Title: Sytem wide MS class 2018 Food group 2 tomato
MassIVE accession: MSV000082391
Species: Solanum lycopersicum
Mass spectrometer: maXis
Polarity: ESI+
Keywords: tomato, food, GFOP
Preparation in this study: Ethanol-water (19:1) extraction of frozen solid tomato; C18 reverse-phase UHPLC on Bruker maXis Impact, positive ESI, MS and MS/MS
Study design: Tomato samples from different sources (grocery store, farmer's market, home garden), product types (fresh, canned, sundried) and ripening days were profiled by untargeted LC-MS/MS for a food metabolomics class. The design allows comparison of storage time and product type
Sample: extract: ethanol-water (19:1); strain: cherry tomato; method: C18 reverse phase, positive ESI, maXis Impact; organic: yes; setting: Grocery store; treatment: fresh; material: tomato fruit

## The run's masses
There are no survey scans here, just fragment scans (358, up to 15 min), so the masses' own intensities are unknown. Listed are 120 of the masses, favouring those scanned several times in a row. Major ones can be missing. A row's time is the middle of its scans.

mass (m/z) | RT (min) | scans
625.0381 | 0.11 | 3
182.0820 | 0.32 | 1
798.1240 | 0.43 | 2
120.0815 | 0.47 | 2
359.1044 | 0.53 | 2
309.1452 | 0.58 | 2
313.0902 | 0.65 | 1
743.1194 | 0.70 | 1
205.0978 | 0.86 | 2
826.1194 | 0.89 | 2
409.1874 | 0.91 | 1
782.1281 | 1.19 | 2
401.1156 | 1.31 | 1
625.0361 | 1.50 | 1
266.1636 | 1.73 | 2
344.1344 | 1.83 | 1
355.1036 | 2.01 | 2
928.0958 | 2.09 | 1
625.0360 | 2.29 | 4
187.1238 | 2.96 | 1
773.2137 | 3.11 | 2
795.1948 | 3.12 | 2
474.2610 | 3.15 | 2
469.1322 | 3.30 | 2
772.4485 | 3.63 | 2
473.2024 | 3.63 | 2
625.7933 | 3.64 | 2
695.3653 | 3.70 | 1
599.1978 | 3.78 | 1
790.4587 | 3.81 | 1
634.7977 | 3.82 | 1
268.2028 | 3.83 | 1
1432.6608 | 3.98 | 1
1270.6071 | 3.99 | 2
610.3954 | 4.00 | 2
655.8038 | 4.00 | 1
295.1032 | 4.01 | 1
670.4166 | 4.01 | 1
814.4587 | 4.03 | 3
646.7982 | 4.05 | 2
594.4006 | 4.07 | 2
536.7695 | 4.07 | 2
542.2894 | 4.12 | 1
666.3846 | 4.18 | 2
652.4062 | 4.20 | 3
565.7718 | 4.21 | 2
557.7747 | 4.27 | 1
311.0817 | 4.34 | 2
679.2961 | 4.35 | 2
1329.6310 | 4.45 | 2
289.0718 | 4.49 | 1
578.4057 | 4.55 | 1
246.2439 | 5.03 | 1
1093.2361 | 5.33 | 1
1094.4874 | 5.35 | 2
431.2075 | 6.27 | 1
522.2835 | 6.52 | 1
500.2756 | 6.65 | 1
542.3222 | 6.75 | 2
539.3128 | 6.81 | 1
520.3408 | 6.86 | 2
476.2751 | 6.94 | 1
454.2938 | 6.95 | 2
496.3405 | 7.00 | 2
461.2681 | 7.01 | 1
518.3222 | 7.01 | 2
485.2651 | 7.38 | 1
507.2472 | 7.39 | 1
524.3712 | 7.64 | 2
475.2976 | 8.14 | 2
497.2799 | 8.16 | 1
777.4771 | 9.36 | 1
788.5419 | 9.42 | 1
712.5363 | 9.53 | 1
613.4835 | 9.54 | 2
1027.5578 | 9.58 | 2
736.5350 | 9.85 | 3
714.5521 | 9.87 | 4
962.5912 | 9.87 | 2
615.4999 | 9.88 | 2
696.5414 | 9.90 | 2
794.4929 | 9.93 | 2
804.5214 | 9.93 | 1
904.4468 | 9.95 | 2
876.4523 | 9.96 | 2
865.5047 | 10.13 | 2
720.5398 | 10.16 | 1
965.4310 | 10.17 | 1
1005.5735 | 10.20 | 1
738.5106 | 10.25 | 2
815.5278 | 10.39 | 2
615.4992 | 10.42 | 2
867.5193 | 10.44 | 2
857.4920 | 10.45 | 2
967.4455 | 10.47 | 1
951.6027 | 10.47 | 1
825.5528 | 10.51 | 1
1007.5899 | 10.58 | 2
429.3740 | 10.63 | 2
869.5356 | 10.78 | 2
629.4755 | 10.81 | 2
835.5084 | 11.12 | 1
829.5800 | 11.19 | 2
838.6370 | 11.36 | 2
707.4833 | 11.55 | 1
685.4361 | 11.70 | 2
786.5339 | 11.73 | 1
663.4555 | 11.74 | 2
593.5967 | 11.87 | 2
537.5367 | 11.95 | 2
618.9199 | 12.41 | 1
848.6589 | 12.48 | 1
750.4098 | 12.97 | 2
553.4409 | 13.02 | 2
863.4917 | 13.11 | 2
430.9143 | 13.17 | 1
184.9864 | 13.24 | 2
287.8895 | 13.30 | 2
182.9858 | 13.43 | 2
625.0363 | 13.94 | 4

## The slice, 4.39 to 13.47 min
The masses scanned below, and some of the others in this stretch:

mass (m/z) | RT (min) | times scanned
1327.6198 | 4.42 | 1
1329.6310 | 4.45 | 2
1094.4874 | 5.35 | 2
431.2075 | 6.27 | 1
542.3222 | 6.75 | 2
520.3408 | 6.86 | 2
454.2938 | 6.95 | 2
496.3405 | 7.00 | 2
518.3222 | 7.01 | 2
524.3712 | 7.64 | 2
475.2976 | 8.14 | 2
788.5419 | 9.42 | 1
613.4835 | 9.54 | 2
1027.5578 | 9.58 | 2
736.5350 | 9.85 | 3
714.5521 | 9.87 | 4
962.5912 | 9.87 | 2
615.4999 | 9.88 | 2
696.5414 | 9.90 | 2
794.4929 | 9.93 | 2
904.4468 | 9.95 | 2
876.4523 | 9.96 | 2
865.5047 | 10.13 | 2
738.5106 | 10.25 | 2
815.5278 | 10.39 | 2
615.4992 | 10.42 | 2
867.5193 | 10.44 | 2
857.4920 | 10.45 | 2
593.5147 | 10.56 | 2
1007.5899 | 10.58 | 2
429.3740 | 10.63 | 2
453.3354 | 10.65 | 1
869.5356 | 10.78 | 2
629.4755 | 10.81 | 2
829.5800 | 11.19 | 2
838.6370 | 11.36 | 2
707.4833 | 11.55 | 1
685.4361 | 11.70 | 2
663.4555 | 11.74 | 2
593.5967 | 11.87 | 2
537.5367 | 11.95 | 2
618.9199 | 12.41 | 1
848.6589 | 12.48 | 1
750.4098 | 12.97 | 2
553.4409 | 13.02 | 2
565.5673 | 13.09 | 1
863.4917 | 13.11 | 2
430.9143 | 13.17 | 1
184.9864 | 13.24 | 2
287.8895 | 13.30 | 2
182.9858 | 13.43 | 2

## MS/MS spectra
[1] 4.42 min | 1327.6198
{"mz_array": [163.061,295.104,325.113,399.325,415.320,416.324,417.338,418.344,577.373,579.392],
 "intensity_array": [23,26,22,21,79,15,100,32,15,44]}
No confident formula. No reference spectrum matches.

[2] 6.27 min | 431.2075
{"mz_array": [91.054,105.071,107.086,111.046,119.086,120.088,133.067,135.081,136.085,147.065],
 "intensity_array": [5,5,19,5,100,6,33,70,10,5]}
Ion formula probably C24H31O7+.

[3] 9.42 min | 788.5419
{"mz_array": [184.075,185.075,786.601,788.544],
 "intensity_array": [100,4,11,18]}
Ion formula probably C42H79NO10P+.

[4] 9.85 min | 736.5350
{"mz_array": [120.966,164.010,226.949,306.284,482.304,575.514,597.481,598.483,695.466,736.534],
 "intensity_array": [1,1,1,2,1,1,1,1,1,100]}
Composition C40H75NNaO9+; not identified further. Likely class: Sphingolipids. This ion alone may not settle the call.

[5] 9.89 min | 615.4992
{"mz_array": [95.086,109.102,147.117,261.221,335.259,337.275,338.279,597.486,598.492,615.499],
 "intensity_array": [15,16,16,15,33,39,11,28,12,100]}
Low-mass fragments fit 147.117 C11H15+, 109.102 C8H13+, 95.086 C7H11+. No confident formula. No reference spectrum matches.

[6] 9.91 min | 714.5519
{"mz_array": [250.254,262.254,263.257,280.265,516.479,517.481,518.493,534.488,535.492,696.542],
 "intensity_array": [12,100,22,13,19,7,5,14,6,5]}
Losses from the precursor: C6H12O6 to 534.488. Tentatively the lipid HexCer 34:2;O3 (C40H75NO9, [M+H]+).

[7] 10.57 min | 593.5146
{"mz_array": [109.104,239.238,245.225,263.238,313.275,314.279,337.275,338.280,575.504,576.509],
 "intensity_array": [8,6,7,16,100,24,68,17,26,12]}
Losses from the precursor: H2O to 575.504. Ion formula probably C37H69O5+.

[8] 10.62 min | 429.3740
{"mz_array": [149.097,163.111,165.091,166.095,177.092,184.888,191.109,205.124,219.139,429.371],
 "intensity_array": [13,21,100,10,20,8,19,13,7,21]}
Composition C29H49O2+; not identified further. A better scan would help confirm this.

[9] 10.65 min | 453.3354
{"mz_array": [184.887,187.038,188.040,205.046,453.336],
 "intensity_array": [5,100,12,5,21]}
Ion formula probably C28H46NaO3+.
Ranked candidates for C28H46O3 [M+Na]+: Cc1c(O)cc2c(c1C=O)OC(C)(CCCC(C)CCCC(C)CCCC(C)C)CC2: 0.11; Cc1cc(O)c(C=O)c2c1OC(C)(CCCC(C)CCCC(C)CCCC(C)C)CC2: 0.10; CC(=O)c1c(O)ccc2c1OC(C)(CCCC(C)CCCC(C)CCCC(C)C)CC2: 0.06; CC(=O)c1cc2c(cc1O)OC(C)(CCCC(C)CCCC(C)CCCC(C)C)CC2: 0.04; not listed: 0.69

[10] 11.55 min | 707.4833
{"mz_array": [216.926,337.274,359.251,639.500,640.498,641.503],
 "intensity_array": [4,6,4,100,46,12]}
Tentative formulas, best first: C41H72O5PS+, score 0.11. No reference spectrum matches.

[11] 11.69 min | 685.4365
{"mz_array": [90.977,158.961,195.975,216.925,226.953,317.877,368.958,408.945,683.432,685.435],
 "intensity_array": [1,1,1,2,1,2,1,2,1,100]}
Composition C42H63NaO4P+; not identified further. This ion alone may not settle the call.

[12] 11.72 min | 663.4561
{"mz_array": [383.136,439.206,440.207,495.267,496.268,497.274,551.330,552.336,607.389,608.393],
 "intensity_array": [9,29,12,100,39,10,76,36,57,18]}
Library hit: Tris(2,4-di-tert-butylphenyl)phosphate; C42H63O4P; [M+H]+; CC(C)(C)c1ccc(OP(=O)(Oc2ccc(C(C)(C)C)cc2C(C)(C)C)Oc2ccc(C(C)(C)C)cc2C(C)(C)C)c(C(C)(C)C)c1. (Organic phosphoric acids and derivatives)

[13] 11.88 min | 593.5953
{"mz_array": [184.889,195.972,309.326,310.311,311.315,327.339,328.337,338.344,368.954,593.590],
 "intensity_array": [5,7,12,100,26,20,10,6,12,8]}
[M+H]+ of C38H76N2O2; probably CCCCCCCCCCCCCCCCCC(=O)NCCNC(=O)CCCCCCCCCCCCCCCCC or a near isomer. Likely class: Fatty Acyls.

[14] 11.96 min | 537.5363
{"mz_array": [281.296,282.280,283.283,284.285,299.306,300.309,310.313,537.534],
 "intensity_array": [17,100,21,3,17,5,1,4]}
Tentatively N-[2-(hexadecanoylamino)ethyl]hexadecanamide, CCCCCCCCCCCCCCCC(=O)NCCNC(=O)CCCCCCCCCCCCCCC or a related isomer (C34H68N2O2, [M+H]+). Likely class: Fatty Acyls.

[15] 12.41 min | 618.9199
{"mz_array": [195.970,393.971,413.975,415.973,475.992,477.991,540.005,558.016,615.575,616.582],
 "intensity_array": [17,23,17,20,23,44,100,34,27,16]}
Reads as inorganic or metal-containing ion. A better scan would help confirm this.

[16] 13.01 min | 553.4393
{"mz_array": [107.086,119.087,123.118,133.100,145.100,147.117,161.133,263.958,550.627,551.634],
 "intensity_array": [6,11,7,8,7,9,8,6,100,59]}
Composition C40H57O+; not identified further. A better scan would help confirm this. Some main peaks are unassigned, so the spectrum may be mixed.

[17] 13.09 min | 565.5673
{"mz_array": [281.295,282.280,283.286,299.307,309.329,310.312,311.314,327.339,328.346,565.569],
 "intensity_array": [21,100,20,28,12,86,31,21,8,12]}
[M+H]+ of C36H72N2O2; probably N-[2-(hexadecanoylamino)ethyl]octadecanamide, CCCCCCCCCCCCCCCCCC(=O)NCCNC(=O)CCCCCCCCCCCCCCC or a near isomer. Likely class: Fatty Acyls.

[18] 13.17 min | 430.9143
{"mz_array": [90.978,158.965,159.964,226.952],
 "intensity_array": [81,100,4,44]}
Reads as salt cluster ion.

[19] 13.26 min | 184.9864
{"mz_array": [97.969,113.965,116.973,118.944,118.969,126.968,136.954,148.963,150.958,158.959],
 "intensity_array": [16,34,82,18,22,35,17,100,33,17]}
Reads as inorganic or metal-containing ion.

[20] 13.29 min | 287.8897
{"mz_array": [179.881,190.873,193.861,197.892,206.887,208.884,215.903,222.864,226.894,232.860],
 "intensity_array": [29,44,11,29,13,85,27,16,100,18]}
Reads as inorganic or metal-containing ion.

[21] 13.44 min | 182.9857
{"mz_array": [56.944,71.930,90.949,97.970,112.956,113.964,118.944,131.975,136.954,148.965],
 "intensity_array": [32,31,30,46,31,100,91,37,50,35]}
Reads as inorganic or metal-containing ion.

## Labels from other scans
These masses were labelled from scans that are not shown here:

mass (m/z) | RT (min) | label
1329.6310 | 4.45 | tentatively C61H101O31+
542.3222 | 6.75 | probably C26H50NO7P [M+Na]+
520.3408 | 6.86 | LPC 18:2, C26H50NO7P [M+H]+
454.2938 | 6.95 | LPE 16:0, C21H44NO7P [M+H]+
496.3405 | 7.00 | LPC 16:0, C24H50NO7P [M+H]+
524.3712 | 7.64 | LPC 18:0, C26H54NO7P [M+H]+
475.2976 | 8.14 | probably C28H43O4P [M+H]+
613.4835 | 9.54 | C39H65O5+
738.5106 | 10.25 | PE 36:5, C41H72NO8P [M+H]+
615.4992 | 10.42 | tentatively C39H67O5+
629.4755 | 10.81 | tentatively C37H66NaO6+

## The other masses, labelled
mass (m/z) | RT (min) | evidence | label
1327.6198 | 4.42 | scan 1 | unassigned
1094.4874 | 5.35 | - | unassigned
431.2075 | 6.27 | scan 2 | tentatively C24H31O7+
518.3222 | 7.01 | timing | probably [M+Na]+ of the molecule that gives 496.3405 (LPC 16:0)
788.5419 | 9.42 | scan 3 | tentatively C42H79NO10P+
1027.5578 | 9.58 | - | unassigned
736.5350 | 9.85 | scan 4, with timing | probably [M+Na]+ of the molecule that gives 714.5521 (tentatively HexCer 34:2;O3)
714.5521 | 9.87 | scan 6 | tentatively HexCer 34:2;O3, C40H75NO9 [M+H]+
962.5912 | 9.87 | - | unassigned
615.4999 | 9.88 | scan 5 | unassigned
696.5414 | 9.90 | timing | probably [M+H-H2O]+ of the molecule that gives 714.5521 (tentatively HexCer 34:2;O3)
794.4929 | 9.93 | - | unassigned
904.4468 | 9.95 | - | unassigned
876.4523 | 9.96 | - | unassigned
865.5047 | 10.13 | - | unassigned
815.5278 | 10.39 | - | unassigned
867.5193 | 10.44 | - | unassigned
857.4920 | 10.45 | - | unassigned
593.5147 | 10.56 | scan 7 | tentatively C37H69O5+
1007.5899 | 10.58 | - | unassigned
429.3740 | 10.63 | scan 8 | probably C29H49O2+
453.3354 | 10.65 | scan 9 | tentatively C28H46NaO3+
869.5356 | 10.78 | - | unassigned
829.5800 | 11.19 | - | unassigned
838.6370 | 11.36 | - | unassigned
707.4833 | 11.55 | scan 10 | unassigned
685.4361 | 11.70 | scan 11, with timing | probably [M+Na]+ of the molecule that gives 663.4555 (putatively Tris(2,4-di-tert-butylphenyl)phosphate), usually a lab contaminant
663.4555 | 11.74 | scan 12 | putatively Tris(2,4-di-tert-butylphenyl)phosphate, C42H63O4P [M+H]+, usually a lab contaminant
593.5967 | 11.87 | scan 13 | likely CCCCCCCCCCCCCCCCCC(=O)NCCNC(=O)CCCCCCCCCCCCCCCCC or an isomer, C38H76N2O2 [M+H]+, usually a lab contaminant
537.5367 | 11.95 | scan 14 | tentatively N-[2-(hexadecanoylamino)ethyl]hexadecanamide or an isomer, C34H68N2O2 [M+H]+, usually a lab contaminant
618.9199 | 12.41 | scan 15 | probably an inorganic or metal-containing ion
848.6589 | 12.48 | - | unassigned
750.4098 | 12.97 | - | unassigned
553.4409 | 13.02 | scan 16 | probably C40H57O+ (the spectrum may be mixed)
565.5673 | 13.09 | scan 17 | likely N-[2-(hexadecanoylamino)ethyl]octadecanamide or an isomer, C36H72N2O2 [M+H]+, usually a lab contaminant
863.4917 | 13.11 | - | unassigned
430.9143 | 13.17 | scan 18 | probably a salt cluster ion
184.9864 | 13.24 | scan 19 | probably an inorganic or metal-containing ion
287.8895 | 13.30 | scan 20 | probably an inorganic or metal-containing ion
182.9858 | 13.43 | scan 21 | probably an inorganic or metal-containing ion

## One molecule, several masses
- At 7.00 min, 2 masses probably come from one molecule, LPC 16:0 (C24H50NO7P): 496.3405 [M+H]+ and 518.3222 [M+Na]+.
- At 9.87 min, 3 masses probably come from one molecule, tentatively HexCer 34:2;O3 (C40H75NO9): 714.5521 [M+H]+, 736.5350 [M+Na]+ and 696.5414 [M+H-H2O]+.
- At 11.74 min, 2 masses probably come from one molecule, putatively Tris(2,4-di-tert-butylphenyl)phosphate (C42H63O4P), usually a lab contaminant: 663.4555 [M+H]+ and 685.4361 [M+Na]+.